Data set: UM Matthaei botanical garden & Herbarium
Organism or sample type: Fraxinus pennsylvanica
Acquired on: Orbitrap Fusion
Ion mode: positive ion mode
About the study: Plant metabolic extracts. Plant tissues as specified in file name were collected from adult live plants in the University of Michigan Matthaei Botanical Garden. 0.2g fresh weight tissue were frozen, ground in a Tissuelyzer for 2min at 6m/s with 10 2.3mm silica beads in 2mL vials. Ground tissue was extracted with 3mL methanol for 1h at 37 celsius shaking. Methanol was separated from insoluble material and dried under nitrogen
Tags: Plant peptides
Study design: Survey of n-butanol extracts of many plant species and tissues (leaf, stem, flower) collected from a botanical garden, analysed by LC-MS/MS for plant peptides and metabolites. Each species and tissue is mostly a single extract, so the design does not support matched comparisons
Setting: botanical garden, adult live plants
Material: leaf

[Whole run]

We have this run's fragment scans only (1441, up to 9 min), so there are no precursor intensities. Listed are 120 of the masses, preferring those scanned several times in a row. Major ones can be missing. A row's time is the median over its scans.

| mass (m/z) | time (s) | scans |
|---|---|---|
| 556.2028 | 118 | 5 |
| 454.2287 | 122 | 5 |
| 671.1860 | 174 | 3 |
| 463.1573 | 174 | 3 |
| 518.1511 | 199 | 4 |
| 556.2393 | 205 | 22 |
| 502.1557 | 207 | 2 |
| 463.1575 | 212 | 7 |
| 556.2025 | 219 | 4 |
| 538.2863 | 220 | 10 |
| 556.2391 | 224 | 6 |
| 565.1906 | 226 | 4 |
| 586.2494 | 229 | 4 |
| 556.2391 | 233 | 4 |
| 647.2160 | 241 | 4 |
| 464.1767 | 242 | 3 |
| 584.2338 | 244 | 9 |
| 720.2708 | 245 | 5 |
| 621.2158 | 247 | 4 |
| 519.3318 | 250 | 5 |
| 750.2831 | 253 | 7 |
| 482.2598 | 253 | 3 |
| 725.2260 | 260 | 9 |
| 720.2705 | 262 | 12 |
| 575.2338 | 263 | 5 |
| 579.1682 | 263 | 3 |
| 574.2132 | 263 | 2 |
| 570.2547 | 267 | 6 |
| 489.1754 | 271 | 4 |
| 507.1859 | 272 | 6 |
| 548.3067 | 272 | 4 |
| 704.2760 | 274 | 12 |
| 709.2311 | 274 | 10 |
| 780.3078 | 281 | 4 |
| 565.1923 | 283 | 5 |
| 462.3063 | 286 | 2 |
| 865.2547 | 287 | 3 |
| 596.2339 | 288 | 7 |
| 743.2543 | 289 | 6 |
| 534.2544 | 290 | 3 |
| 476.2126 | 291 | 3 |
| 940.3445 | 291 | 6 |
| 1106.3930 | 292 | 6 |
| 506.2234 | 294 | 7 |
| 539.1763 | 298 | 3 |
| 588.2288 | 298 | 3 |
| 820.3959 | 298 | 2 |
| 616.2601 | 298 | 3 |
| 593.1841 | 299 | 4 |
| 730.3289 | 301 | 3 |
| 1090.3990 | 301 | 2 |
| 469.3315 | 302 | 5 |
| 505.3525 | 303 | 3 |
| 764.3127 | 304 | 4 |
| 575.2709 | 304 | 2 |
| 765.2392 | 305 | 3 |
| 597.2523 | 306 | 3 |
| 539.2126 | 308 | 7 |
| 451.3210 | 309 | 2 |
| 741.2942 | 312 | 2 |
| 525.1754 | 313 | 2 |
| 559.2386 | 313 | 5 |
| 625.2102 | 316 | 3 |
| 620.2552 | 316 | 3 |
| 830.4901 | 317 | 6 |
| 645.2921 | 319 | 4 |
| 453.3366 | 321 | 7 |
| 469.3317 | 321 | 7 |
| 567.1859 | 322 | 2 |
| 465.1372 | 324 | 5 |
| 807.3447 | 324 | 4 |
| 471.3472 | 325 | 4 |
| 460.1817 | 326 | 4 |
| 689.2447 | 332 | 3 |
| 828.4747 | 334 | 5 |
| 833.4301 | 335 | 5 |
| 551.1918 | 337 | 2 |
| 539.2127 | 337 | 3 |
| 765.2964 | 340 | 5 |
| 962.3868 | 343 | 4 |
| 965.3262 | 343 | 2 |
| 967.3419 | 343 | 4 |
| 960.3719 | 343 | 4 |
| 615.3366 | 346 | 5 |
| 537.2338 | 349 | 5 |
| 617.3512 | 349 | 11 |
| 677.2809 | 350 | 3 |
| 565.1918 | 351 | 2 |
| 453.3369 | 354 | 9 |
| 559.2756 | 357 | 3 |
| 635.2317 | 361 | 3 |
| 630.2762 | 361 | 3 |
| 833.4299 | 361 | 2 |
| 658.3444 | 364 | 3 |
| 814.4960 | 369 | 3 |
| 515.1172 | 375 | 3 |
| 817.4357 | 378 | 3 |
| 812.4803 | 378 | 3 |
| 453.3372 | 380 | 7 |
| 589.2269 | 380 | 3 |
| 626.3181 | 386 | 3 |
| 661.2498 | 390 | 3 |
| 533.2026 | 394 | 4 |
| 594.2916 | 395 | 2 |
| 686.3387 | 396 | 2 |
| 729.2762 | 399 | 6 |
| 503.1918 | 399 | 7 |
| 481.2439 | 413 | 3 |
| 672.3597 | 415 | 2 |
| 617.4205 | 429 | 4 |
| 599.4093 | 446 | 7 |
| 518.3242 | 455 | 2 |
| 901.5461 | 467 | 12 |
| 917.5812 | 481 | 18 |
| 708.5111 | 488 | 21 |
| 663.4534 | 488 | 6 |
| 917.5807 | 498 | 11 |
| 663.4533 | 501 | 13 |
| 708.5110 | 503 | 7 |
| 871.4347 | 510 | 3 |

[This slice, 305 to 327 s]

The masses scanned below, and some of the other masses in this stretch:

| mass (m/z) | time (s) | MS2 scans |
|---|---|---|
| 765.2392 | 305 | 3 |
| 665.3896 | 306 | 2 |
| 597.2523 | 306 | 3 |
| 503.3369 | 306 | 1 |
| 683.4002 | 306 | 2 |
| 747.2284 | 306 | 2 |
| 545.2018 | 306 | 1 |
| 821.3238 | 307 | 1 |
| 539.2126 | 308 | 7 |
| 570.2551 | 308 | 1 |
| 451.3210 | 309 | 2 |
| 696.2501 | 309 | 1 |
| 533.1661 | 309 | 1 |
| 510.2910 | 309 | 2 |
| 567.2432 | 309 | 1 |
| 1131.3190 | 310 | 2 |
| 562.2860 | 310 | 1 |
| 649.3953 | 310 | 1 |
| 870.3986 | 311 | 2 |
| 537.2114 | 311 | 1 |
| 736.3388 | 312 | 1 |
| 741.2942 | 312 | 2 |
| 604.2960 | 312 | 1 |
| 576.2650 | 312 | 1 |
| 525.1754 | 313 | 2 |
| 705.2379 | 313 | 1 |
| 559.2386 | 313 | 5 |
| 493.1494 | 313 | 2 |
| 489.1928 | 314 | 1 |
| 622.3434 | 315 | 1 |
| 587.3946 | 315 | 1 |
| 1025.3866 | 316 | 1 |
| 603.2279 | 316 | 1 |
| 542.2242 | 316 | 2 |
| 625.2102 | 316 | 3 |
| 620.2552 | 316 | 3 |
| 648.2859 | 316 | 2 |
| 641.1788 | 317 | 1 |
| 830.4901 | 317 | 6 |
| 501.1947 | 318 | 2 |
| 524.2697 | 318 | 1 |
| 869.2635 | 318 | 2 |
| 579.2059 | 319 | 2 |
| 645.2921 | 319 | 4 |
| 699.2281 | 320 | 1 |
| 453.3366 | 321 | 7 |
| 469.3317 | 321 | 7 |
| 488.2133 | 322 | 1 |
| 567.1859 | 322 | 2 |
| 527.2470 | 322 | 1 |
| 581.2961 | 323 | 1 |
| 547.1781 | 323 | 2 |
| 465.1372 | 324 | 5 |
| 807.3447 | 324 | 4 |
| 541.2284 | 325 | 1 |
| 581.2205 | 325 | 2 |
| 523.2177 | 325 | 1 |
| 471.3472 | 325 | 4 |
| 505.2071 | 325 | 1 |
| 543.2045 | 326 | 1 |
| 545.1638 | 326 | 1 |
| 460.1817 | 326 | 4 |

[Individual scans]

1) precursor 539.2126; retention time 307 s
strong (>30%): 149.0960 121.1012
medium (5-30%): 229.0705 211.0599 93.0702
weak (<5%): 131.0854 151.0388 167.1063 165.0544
The ion is C26H35O12+.
Peaks: m/z 229.0705 C10H13O6+; m/z 211.0599 C10H11O5+; m/z 149.0960 C10H13O+; m/z 121.1012 C9H13+; m/z 93.0702 C7H9+

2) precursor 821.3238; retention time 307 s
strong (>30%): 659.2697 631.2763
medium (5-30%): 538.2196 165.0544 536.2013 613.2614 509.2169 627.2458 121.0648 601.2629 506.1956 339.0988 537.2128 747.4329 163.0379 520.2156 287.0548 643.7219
C41H49N4O14+; most likely C41H48N4O14 as [M+H]+. No structure assigned. Likely class: Tetrapyrroles and derivatives. This scan alone may not settle the call.
Peaks: m/z 536.2013 C28H30N3O8+; m/z 165.0544 C9H9O3+; m/z 163.0379 C9H7O3+; m/z 121.0648 C8H9O+

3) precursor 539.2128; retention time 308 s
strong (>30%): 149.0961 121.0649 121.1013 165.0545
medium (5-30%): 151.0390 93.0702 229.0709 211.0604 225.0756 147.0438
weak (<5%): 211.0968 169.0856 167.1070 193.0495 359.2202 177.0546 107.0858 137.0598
The ion is C26H35O12+.
Peaks: m/z 229.0709 C10H13O6+; m/z 225.0756 C11H13O5+; m/z 211.0968 C11H15O4+; m/z 211.0604 C10H11O5+; m/z 193.0495 C10H9O4+; m/z 169.0856 C9H13O3+; m/z 167.1070 C10H15O2+; m/z 165.0545 C9H9O3+; m/z 151.0390 C8H7O3+; m/z 149.0961 C10H13O+; m/z 147.0438 C9H7O2+; m/z 121.1013 C9H13+; m/z 121.0649 C8H9O+; m/z 93.0702 C7H9+

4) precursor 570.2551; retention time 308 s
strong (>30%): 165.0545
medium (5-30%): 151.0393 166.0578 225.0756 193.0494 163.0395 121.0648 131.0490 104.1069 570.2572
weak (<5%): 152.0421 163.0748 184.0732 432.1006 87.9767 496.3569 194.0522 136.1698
Best ion formula, uncertain: C27H40NO12+.
Peaks: m/z 570.2572 precursor; m/z 225.0756 C11H13O5+; m/z 193.0494 C10H9O4+; m/z 165.0545 C9H9O3+; m/z 163.0748 C10H11O2+; m/z 163.0395 C9H7O3+; m/z 151.0393 C8H7O3+; m/z 131.0490 C9H7O+; m/z 121.0648 C8H9O+
Ranked candidates for C27H36O12 [M+NH4]+: CC=C1C(OC2CC(CO)C(O)C(O)C2O)OC=C(C(=O)OC)C1CC(=O)OCC(OC)c1ccc(O)cc1 (in silico) 0.09; CC=C1C(OC2CC(CO)C(O)C(O)C2O)OC=C(C(=O)OC)C1CC(=O)OCCc1ccc(OC)c(O)c1 (in silico) 0.04; none of these 0.87

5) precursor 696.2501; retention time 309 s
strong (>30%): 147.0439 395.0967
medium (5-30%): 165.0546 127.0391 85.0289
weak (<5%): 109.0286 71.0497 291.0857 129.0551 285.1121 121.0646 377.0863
C32H42NO16+; most likely C32H38O16 as [M+NH4]+. No structure assigned. Likely class: Cinnamic acids and derivatives.
Peaks: m/z 395.0967 C18H19O10+; m/z 165.0546 C9H9O3+; m/z 147.0439 C9H7O2+; m/z 127.0391 C6H7O3+; m/z 109.0286 C6H5O2+; m/z 85.0289 C4H5O2+

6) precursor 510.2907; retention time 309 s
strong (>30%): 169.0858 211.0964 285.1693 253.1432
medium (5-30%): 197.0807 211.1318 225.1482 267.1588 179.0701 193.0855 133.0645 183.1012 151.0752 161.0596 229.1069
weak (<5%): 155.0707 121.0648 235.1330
Formula candidates: C23H44NO11+, score 0.79; C27H44NO6S+, score 0.13. The first would be C23H40O11 as [M+NH4]+. Assuming C23H44NO11+: peaks explained: 285.1693 C15H25O5+, 267.1588 C15H23O4+, 253.1432 C14H21O4+, 229.1069 C11H17O5+, 225.1482 C13H21O3+, 211.1318 C12H19O3+, 211.0964 C11H15O4+, 197.0807 C10H13O4+, 193.0855 C11H13O3+, 183.1012 C10H15O3+, 179.0701 C10H11O3+, 169.0858 C9H13O3+, 161.0596 C10H9O2+, 151.0752 C9H11O2+, 133.0645 C9H9O+.

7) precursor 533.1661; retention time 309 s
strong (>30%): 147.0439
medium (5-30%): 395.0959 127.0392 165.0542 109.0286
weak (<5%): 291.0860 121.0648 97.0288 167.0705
C26H29O12+; most likely C26H28O12 as [M+H]+. No structure assigned. Likely class: Cinnamic acids and derivatives.
Peaks: m/z 395.0959 C18H19O10+ (loss of C8H10O2); m/z 165.0542 C9H9O3+; m/z 147.0439 C9H7O2+; m/z 127.0392 C6H7O3+; m/z 109.0286 C6H5O2+

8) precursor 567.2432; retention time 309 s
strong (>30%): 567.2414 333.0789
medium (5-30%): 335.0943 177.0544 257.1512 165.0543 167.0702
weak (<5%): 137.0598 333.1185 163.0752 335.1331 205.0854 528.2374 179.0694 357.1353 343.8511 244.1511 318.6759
C26H40NaO12+; most likely C26H40O12 as [M+Na]+. No structure assigned. This scan alone may not settle the call.
Peaks: m/z 567.2414 precursor; m/z 335.0943 C11H20NaO10+; m/z 333.1185 C14H21O9+; m/z 333.0789 C11H18NaO10+; m/z 257.1512 C15H22NaO2+; m/z 177.0544 C10H9O3+; m/z 167.0702 C9H11O3+; m/z 165.0543 C9H9O3+; m/z 137.0598 C8H9O2+

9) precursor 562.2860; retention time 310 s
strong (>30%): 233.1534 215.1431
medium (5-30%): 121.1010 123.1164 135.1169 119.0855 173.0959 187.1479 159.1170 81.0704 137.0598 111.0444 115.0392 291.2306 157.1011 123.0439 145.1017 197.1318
Appears at about the same time as scan 8, and together they fit one molecule, C26H40O12, as [M+Na]+ there and [M+NH4]+ here. So this ion is probably C26H44NO12+.
Peaks: m/z 291.2306 C19H31O2+; m/z 233.1534 C15H21O2+; m/z 215.1431 C15H19O+; m/z 197.1318 C15H17+; m/z 187.1479 C14H19+; m/z 173.0959 C12H13O+; m/z 159.1170 C12H15+; m/z 157.1011 C12H13+; m/z 145.1017 C11H13+; m/z 137.0598 C8H9O2+; m/z 135.1169 C10H15+; m/z 123.1164 C9H15+; m/z 123.0439 C7H7O2+; m/z 121.1010 C9H13+; m/z 119.0855 C9H11+; m/z 115.0392 C5H7O3+; m/z 111.0444 C6H7O2+; m/z 81.0704 C6H9+

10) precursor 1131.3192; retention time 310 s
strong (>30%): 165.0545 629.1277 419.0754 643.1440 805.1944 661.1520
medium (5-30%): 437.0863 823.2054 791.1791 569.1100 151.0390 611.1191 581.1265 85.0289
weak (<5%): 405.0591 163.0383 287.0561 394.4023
Best ion formula, uncertain: C50H60NaO28+. This ion alone may not settle the call.
Peaks: m/z 437.0863 C23H17O9+; m/z 165.0545 C9H9O3+; m/z 151.0390 C8H7O3+; m/z 85.0289 C4H5O2+

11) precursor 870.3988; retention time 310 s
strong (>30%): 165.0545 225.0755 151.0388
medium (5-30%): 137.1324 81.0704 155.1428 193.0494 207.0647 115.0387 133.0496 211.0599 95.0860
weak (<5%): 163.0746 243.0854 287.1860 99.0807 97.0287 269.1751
Fragments with one fitting formula: 155.1428 C10H19O+, 137.1324 C10H17+, 115.0387 C5H7O3+, 95.0860 C7H11+, 81.0704 C6H9+.

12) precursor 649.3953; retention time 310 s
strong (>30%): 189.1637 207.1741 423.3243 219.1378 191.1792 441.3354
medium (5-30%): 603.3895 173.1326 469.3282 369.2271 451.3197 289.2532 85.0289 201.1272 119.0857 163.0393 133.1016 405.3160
C36H57O10+; most likely C36H56O10 as [M+H]+. No structure assigned.
Peaks: m/z 603.3895 C35H55O8+ (loss of CH2O2); m/z 451.3197 C30H43O3+ (loss of C6H14O7); m/z 441.3354 C29H45O3+; m/z 423.3243 C29H43O2+; m/z 405.3160 C29H41O+; m/z 369.2271 C20H33O6+; m/z 289.2532 C20H33O+; m/z 219.1378 C14H19O2+; m/z 207.1741 C14H23O+; m/z 201.1272 C14H17O+; m/z 191.1792 C14H23+; m/z 189.1637 C14H21+; m/z 173.1326 C13H17+; m/z 163.0393 C9H7O3+; m/z 133.1016 C10H13+; m/z 119.0857 C9H11+; m/z 85.0289 C4H5O2+

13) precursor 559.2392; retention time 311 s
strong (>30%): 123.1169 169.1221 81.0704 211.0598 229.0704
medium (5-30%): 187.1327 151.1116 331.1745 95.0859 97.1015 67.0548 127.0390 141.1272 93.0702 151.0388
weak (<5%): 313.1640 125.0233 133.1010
C26H39O13+; most likely C26H38O13 as [M+H]+. No structure assigned.
Peaks: m/z 331.1745 C16H27O7+; m/z 313.1640 C16H25O6+; m/z 229.0704 C10H13O6+; m/z 211.0598 C10H11O5+; m/z 187.1327 C10H19O3+; m/z 169.1221 C10H17O2+; m/z 151.1116 C10H15O+; m/z 151.0388 C8H7O3+; m/z 141.1272 C9H17O+; m/z 133.1010 C10H13+; m/z 127.0390 C6H7O3+; m/z 125.0233 C6H5O3+; m/z 123.1169 C9H15+; m/z 97.1015 C7H13+; m/z 95.0859 C7H11+; m/z 93.0702 C7H9+; m/z 81.0704 C6H9+; m/z 67.0548 C5H7+

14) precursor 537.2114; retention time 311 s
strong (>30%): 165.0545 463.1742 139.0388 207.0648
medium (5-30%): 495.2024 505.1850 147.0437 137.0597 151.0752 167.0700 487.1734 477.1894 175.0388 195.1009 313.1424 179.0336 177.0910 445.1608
Best ion formula, uncertain: C30H33O9+.
Peaks: m/z 505.1850 C29H29O8+ (loss of CH4O); m/z 495.2024 C28H31O8+ (loss of C2H2O); m/z 487.1734 C29H27O7+; m/z 477.1894 C28H29O7+ (loss of C2H4O2); m/z 463.1742 C27H27O7+ (loss of C3H6O2); m/z 313.1424 C19H21O4+; m/z 207.0648 C11H11O4+; m/z 195.1009 C11H15O3+; m/z 179.0336 C9H7O4+; m/z 177.0910 C11H13O2+; m/z 175.0388 C10H7O3+; m/z 167.0700 C9H11O3+; m/z 165.0545 C9H9O3+; m/z 151.0752 C9H11O2+; m/z 147.0437 C9H7O2+; m/z 139.0388 C7H7O3+; m/z 137.0597 C8H9O2+

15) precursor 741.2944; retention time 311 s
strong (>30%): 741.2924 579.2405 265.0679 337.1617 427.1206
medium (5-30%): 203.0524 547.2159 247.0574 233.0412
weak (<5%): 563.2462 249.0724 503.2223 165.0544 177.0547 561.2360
C33H50NaO17+; most likely C33H50O17 as [M+Na]+. No structure assigned. Likely class: Prenol lipids.
Peaks: m/z 741.2924 precursor; m/z 579.2405 C27H40NaO12+ (loss of C6H10O5); m/z 547.2159 C26H36NaO11+ (loss of C7H14O6); m/z 427.1206 C17H24NaO11+; m/z 337.1617 C16H26NaO6+; m/z 265.0679 C11H14NaO6+; m/z 247.0574 C11H12NaO5+; m/z 233.0412 C10H10NaO5+; m/z 203.0524 C6H12NaO6+
Ranked candidates for C33H50O17 [M+Na]+: CC=C1C(OC2OC(CO)C(O)C(O)C2O)OC=C(C(=O)OC)C1CC(=O)OCC=C(C)CCC=C(C)COC1OC(CO)C(O)C(O)C1O (in silico) 0.11; none of these 0.89

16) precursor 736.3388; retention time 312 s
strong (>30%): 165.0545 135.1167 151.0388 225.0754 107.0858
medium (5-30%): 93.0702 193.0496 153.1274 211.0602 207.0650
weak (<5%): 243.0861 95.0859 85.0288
Appears at about the same time as scan 15, and the two masses fit one molecule, C33H50O17, as [M+Na]+ there and [M+NH4]+ here. That would make the ion C33H54NO17+.
Peaks: m/z 243.0861 C11H15O6+; m/z 225.0754 C11H13O5+; m/z 211.0602 C10H11O5+; m/z 207.0650 C11H11O4+; m/z 193.0496 C10H9O4+; m/z 165.0545 C9H9O3+; m/z 153.1274 C10H17O+; m/z 151.0388 C8H7O3+; m/z 135.1167 C10H15+; m/z 107.0858 C8H11+; m/z 93.0702 C7H9+

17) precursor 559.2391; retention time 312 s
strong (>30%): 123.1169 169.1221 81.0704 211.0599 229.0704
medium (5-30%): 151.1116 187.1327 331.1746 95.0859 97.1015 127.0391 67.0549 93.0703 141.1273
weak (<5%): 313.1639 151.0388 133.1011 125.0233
C26H39O13+; most likely C26H38O13 as [M+H]+. No structure assigned.
Peaks: m/z 331.1746 C16H27O7+; m/z 313.1639 C16H25O6+; m/z 229.0704 C10H13O6+; m/z 211.0599 C10H11O5+; m/z 187.1327 C10H19O3+; m/z 169.1221 C10H17O2+; m/z 151.1116 C10H15O+; m/z 151.0388 C8H7O3+; m/z 141.1273 C9H17O+; m/z 133.1011 C10H13+; m/z 127.0391 C6H7O3+; m/z 125.0233 C6H5O3+; m/z 123.1169 C9H15+; m/z 97.1015 C7H13+; m/z 95.0859 C7H11+; m/z 93.0703 C7H9+; m/z 81.0704 C6H9+; m/z 67.0549 C5H7+

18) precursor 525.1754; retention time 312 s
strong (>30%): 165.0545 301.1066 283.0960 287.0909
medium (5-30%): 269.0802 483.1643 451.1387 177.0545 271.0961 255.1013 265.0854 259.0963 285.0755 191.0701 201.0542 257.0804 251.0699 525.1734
Best ion formula, uncertain: C28H29O10+.
Peaks: m/z 525.1734 precursor; m/z 483.1643 C26H27O9+ (loss of C2H2O); m/z 451.1387 C25H23O8+ (loss of C3H6O2); m/z 301.1066 C17H17O5+; m/z 287.0909 C16H15O5+; m/z 285.0755 C16H13O5+; m/z 283.0960 C17H15O4+; m/z 271.0961 C16H15O4+; m/z 269.0802 C16H13O4+; m/z 265.0854 C17H13O3+; m/z 259.0963 C15H15O4+; m/z 257.0804 C15H13O4+; m/z 255.1013 C16H15O3+; m/z 251.0699 C16H11O3+; m/z 201.0542 C12H9O3+; m/z 191.0701 C11H11O3+; m/z 177.0545 C10H9O3+; m/z 165.0545 C9H9O3+

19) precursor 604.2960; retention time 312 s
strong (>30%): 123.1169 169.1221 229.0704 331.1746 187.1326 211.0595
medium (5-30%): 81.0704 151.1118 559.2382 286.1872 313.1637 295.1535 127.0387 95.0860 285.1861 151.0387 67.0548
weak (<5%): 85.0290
Best ion formula, uncertain: C28H46NO13+.
Peaks: m/z 559.2382 C26H39O13+ (loss of C2H7N); m/z 331.1746 C16H27O7+; m/z 313.1637 C16H25O6+; m/z 295.1535 C16H23O5+; m/z 285.1861 C19H25O2+; m/z 229.0704 C10H13O6+; m/z 211.0595 C10H11O5+; m/z 187.1326 C10H19O3+; m/z 169.1221 C10H17O2+; m/z 151.1118 C10H15O+; m/z 151.0387 C8H7O3+; m/z 127.0387 C6H7O3+; m/z 123.1169 C9H15+; m/z 95.0860 C7H11+; m/z 85.0290 C4H5O2+; m/z 81.0704 C6H9+; m/z 67.0548 C5H7+

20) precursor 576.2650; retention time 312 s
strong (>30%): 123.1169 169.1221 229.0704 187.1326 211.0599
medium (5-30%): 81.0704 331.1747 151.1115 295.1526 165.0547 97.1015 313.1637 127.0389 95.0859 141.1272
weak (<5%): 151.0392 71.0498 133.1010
Comes out with scan 13, and together they fit one molecule, C26H38O13, as [M+H]+ there and [M+NH4]+ here. So this ion is probably C26H42NO13+.
Peaks: m/z 331.1747 C16H27O7+; m/z 313.1637 C16H25O6+; m/z 295.1526 C16H23O5+; m/z 229.0704 C10H13O6+; m/z 211.0599 C10H11O5+; m/z 187.1326 C10H19O3+; m/z 169.1221 C10H17O2+; m/z 165.0547 C9H9O3+; m/z 151.1115 C10H15O+; m/z 151.0392 C8H7O3+; m/z 141.1272 C9H17O+; m/z 133.1010 C10H13+; m/z 127.0389 C6H7O3+; m/z 123.1169 C9H15+; m/z 97.1015 C7H13+; m/z 95.0859 C7H11+; m/z 81.0704 C6H9+; m/z 71.0498 C4H7O+

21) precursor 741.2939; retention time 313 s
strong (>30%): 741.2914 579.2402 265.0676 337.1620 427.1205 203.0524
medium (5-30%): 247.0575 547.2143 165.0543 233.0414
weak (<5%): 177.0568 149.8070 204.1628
C33H50NaO17+; most likely C33H50O17 as [M+Na]+. No structure assigned. Likely class: Prenol lipids.
Peaks: m/z 741.2914 precursor; m/z 579.2402 C27H40NaO12+ (loss of C6H10O5); m/z 547.2143 C26H36NaO11+ (loss of C7H14O6); m/z 427.1205 C17H24NaO11+; m/z 337.1620 C16H26NaO6+; m/z 265.0676 C11H14NaO6+; m/z 247.0575 C11H12NaO5+; m/z 233.0414 C10H10NaO5+; m/z 203.0524 C6H12NaO6+; m/z 165.0543 C9H9O3+
Ranked candidates for C33H50O17 [M+Na]+: CC=C1C(OC2OC(CO)C(O)C(O)C2O)OC=C(C(=O)OC)C1CC(=O)OCC=C(C)CCC=C(C)COC1OC(CO)C(O)C(O)C1O (in silico) 0.11; none of these 0.89

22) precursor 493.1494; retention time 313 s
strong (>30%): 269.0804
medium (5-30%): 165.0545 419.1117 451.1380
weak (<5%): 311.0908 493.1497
The ion is C27H25O9+.
Peaks: m/z 493.1497 precursor; m/z 451.1380 C25H23O8+ (loss of C2H2O); m/z 419.1117 C24H19O7+ (loss of C3H6O2); m/z 269.0804 C16H13O4+; m/z 165.0545 C9H9O3+

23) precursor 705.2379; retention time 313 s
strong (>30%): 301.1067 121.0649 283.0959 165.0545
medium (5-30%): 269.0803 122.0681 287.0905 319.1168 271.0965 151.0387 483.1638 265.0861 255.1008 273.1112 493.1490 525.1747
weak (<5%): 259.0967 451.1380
Best ion formula, uncertain: C34H41O16+.
Peaks: m/z 525.1747 C28H29O10+ (loss of C6H12O6); m/z 493.1490 C27H25O9+; m/z 483.1638 C26H27O9+; m/z 451.1380 C25H23O8+; m/z 319.1168 C17H19O6+; m/z 301.1067 C17H17O5+; m/z 287.0905 C16H15O5+; m/z 283.0959 C17H15O4+; m/z 273.1112 C16H17O4+; m/z 271.0965 C16H15O4+; m/z 269.0803 C16H13O4+; m/z 265.0861 C17H13O3+; m/z 259.0967 C15H15O4+; m/z 255.1008 C16H15O3+; m/z 165.0545 C9H9O3+; m/z 151.0387 C8H7O3+; m/z 121.0649 C8H9O+

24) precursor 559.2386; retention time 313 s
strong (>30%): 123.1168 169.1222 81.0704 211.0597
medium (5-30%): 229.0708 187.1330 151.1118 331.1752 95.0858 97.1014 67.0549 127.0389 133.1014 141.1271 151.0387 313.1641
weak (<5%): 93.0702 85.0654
C26H39O13+; most likely C26H38O13 as [M+H]+. No structure assigned.
Peaks: m/z 331.1752 C16H27O7+; m/z 313.1641 C16H25O6+; m/z 229.0708 C10H13O6+; m/z 211.0597 C10H11O5+; m/z 187.1330 C10H19O3+; m/z 169.1222 C10H17O2+; m/z 151.1118 C10H15O+; m/z 151.0387 C8H7O3+; m/z 141.1271 C9H17O+; m/z 133.1014 C10H13+; m/z 127.0389 C6H7O3+; m/z 123.1168 C9H15+; m/z 97.1014 C7H13+; m/z 95.0858 C7H11+; m/z 93.0702 C7H9+; m/z 85.0654 C5H9O+; m/z 81.0704 C6H9+; m/z 67.0549 C5H7+

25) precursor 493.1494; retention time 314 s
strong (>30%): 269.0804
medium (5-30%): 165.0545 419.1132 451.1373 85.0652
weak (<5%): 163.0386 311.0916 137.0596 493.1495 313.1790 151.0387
The ion is C27H25O9+.
Peaks: m/z 493.1495 precursor; m/z 451.1373 C25H23O8+ (loss of C2H2O); m/z 419.1132 C24H19O7+ (loss of C3H6O2); m/z 269.0804 C16H13O4+; m/z 165.0545 C9H9O3+; m/z 85.0652 C5H9O+

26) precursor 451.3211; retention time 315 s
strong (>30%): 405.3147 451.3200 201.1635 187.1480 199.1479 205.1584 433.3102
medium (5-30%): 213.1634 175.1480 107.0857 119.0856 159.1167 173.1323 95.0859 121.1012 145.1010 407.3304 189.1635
The ion is C30H43O3+. Likely class: Prenol lipids. May be an in-source fragment.
Peaks: m/z 451.3200 precursor; m/z 433.3102 C30H41O2+ (loss of H2O); m/z 407.3304 C29H43O+ (loss of CO2); m/z 405.3147 C29H41O+ (loss of CH2O2); m/z 213.1634 C16H21+; m/z 205.1584 C14H21O+; m/z 201.1635 C15H21+; m/z 199.1479 C15H19+; m/z 189.1635 C14H21+; m/z 187.1480 C14H19+; m/z 175.1480 C13H19+; m/z 173.1323 C13H17+; m/z 159.1167 C12H15+; m/z 145.1010 C11H13+; m/z 121.1012 C9H13+; m/z 119.0856 C9H11+; m/z 107.0857 C8H11+; m/z 95.0859 C7H11+

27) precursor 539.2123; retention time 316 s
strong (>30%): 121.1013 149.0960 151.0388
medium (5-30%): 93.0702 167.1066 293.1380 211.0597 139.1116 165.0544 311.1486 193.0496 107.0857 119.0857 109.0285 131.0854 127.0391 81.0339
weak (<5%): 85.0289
Level 3: related to the [M+H-H2O]+ ion of cypellocarpin A, CC(C)(O)C1CC=C(C(=O)OCC2OC(Oc3cc(C(=O)O)cc(O)c3O)C(O)C(O)C2O)CC1, with +C3H6O (+58.0419 Da). Ion formula C26H35O12+. The link is tentative.
Peaks: m/z 311.1486 C16H23O6+; m/z 293.1380 C16H21O5+; m/z 211.0597 C10H11O5+; m/z 167.1066 C10H15O2+; m/z 149.0960 C10H13O+; m/z 139.1116 C9H15O+; m/z 131.0854 C10H11+; m/z 127.0391 C6H7O3+; m/z 121.1013 C9H13+; m/z 119.0857 C9H11+; m/z 109.0285 C6H5O2+; m/z 107.0857 C8H11+; m/z 93.0702 C7H9+; m/z 85.0289 C4H5O2+; m/z 81.0339 C5H5O+

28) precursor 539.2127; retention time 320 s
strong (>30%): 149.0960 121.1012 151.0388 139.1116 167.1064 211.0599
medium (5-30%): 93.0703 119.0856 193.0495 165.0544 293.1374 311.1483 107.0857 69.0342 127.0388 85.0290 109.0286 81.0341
C26H35O12+; most likely C26H34O12 as [M+H]+. No structure assigned.
Peaks: m/z 311.1483 C16H23O6+; m/z 293.1374 C16H21O5+; m/z 211.0599 C10H11O5+; m/z 193.0495 C10H9O4+; m/z 167.1064 C10H15O2+; m/z 165.0544 C9H9O3+; m/z 151.0388 C8H7O3+; m/z 149.0960 C10H13O+; m/z 139.1116 C9H15O+; m/z 127.0388 C6H7O3+; m/z 121.1012 C9H13+; m/z 119.0856 C9H11+; m/z 109.0286 C6H5O2+; m/z 107.0857 C8H11+; m/z 93.0703 C7H9+; m/z 85.0290 C4H5O2+; m/z 81.0341 C5H5O+; m/z 69.0342 C4H5O+

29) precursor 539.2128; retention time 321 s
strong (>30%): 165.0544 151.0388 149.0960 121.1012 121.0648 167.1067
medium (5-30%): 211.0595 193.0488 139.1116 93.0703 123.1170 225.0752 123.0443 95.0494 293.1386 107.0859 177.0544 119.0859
C26H35O12+; most likely C26H34O12 as [M+H]+. No structure assigned.
Peaks: m/z 293.1386 C16H21O5+; m/z 225.0752 C11H13O5+; m/z 211.0595 C10H11O5+; m/z 193.0488 C10H9O4+; m/z 177.0544 C10H9O3+; m/z 167.1067 C10H15O2+; m/z 165.0544 C9H9O3+; m/z 151.0388 C8H7O3+; m/z 149.0960 C10H13O+; m/z 139.1116 C9H15O+; m/z 123.1170 C9H15+; m/z 123.0443 C7H7O2+; m/z 121.1012 C9H13+; m/z 121.0648 C8H9O+; m/z 119.0859 C9H11+; m/z 107.0859 C8H11+; m/z 95.0494 C6H7O+; m/z 93.0703 C7H9+

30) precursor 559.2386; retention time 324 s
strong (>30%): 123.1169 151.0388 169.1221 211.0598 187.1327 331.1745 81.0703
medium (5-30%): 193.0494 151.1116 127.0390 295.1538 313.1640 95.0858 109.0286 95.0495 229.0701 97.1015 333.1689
C26H39O13+; most likely C26H38O13 as [M+H]+. No structure assigned.
Peaks: m/z 333.1689 C19H25O5+; m/z 331.1745 C16H27O7+; m/z 313.1640 C16H25O6+; m/z 295.1538 C16H23O5+; m/z 229.0701 C10H13O6+; m/z 211.0598 C10H11O5+; m/z 193.0494 C10H9O4+; m/z 187.1327 C10H19O3+; m/z 169.1221 C10H17O2+; m/z 151.1116 C10H15O+; m/z 151.0388 C8H7O3+; m/z 127.0390 C6H7O3+; m/z 123.1169 C9H15+; m/z 109.0286 C6H5O2+; m/z 97.1015 C7H13+; m/z 95.0858 C7H11+; m/z 95.0495 C6H7O+; m/z 81.0703 C6H9+

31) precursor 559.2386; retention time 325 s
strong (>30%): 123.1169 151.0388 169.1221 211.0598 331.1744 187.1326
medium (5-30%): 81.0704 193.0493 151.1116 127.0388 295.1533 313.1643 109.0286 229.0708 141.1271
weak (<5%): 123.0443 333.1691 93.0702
C26H39O13+; most likely C26H38O13 as [M+H]+. No structure assigned.
Peaks: m/z 333.1691 C19H25O5+; m/z 331.1744 C16H27O7+; m/z 313.1643 C16H25O6+; m/z 295.1533 C16H23O5+; m/z 229.0708 C10H13O6+; m/z 211.0598 C10H11O5+; m/z 193.0493 C10H9O4+; m/z 187.1326 C10H19O3+; m/z 169.1221 C10H17O2+; m/z 151.1116 C10H15O+; m/z 151.0388 C8H7O3+; m/z 141.1271 C9H17O+; m/z 127.0388 C6H7O3+; m/z 123.1169 C9H15+; m/z 123.0443 C7H7O2+; m/z 109.0286 C6H5O2+; m/z 93.0702 C7H9+; m/z 81.0704 C6H9+

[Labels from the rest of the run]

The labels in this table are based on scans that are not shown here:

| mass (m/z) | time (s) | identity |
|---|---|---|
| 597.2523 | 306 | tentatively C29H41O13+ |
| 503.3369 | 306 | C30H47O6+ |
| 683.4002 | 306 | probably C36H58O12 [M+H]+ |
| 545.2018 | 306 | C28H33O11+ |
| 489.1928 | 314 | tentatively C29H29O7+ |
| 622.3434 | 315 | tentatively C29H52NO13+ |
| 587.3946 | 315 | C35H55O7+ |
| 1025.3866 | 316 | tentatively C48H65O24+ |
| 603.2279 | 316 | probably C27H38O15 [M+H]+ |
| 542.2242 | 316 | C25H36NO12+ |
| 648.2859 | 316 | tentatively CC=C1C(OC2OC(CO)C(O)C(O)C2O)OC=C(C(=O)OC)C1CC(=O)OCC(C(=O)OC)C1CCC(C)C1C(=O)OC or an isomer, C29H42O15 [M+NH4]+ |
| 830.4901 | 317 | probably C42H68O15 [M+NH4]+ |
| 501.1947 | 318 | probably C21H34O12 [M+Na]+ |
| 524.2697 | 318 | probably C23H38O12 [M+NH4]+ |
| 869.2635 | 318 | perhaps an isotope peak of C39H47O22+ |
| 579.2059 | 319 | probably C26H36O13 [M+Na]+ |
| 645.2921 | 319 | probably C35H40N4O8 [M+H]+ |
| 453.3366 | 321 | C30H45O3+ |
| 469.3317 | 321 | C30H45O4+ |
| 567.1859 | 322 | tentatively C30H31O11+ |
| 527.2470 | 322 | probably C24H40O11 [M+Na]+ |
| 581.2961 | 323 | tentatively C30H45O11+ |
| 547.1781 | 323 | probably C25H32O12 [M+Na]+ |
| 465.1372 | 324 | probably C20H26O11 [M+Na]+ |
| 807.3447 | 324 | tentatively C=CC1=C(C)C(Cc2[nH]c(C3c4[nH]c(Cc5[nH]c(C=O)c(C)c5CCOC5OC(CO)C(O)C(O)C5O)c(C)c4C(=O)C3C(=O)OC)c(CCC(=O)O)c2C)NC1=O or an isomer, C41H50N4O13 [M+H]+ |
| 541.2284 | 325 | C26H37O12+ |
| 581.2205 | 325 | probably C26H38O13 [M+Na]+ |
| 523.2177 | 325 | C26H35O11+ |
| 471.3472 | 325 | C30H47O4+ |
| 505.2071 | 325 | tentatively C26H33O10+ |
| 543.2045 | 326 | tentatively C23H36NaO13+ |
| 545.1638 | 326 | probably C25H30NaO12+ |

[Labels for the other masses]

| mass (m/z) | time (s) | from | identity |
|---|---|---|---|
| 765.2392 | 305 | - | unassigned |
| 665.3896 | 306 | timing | probably [M+H-H2O]+ of the molecule that gives 683.4002 (C36H58O12) |
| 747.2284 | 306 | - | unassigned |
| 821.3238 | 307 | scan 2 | probably C41H48N4O14 [M+H]+ |
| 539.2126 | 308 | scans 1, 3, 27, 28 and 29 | probably C26H34O12 [M+H]+ |
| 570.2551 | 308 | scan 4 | tentatively C27H40NO12+ |
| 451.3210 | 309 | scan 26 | C30H43O3+ |
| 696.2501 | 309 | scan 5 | probably C32H38O16 [M+NH4]+ |
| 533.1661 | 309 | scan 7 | probably C26H28O12 [M+H]+ |
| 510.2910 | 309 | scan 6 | unassigned |
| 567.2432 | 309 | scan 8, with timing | probably [M+Na]+ of the molecule that gives 562.2860 (C26H40O12) |
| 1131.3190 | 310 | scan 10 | tentatively C50H60NaO28+ |
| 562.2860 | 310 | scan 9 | probably C26H40O12 [M+NH4]+ |
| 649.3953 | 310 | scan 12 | probably C36H56O10 [M+H]+ |
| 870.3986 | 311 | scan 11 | unassigned |
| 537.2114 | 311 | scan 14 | tentatively C30H33O9+ |
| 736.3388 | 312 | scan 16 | probably C33H50O17 [M+NH4]+ |
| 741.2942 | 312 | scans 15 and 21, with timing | probably [M+Na]+ of the molecule that gives 736.3388 (C33H50O17) |
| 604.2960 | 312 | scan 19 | tentatively C28H46NO13+ |
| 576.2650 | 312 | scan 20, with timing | probably [M+NH4]+ of the molecule that gives 559.2386 (C26H38O13) |
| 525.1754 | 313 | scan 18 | tentatively C28H29O10+ |
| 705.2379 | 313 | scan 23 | tentatively C34H41O16+ |
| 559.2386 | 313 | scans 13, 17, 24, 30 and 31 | probably C26H38O13 [M+H]+ |
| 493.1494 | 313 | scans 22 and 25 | C27H25O9+ |
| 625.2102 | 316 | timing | probably [M+Na]+ of the molecule that gives 603.2279 (C27H38O15) |
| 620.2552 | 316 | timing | probably [M+NH4]+ of the molecule that gives 603.2279 (C27H38O15) |
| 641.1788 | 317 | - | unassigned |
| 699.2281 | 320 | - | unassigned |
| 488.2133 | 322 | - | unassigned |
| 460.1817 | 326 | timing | probably [M+NH4]+ of the molecule that gives 465.1372 (C20H26O11) |

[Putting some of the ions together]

- At 306 s, 2 masses probably come from one molecule, C36H58O12: 683.4002 [M+H]+ and 665.3896 [M+H-H2O]+.
- At 310 s, 2 masses probably come from one molecule, C26H40O12: 562.2860 [M+NH4]+ and 567.2432 [M+Na]+.
- At 312 s, 2 masses probably come from one molecule, C33H50O17: 736.3388 [M+NH4]+ and 741.2942 [M+Na]+.
- At 313 s, 2 masses probably come from one molecule, C26H38O13: 559.2386 [M+H]+ and 576.2650 [M+NH4]+.
- At 316 s, 3 masses probably come from one molecule, C27H38O15: 603.2279 [M+H]+, 625.2102 [M+Na]+ and 620.2552 [M+NH4]+.
- At 324 s, 2 masses probably come from one molecule, C20H26O11: 465.1372 [M+Na]+ and 460.1817 [M+NH4]+.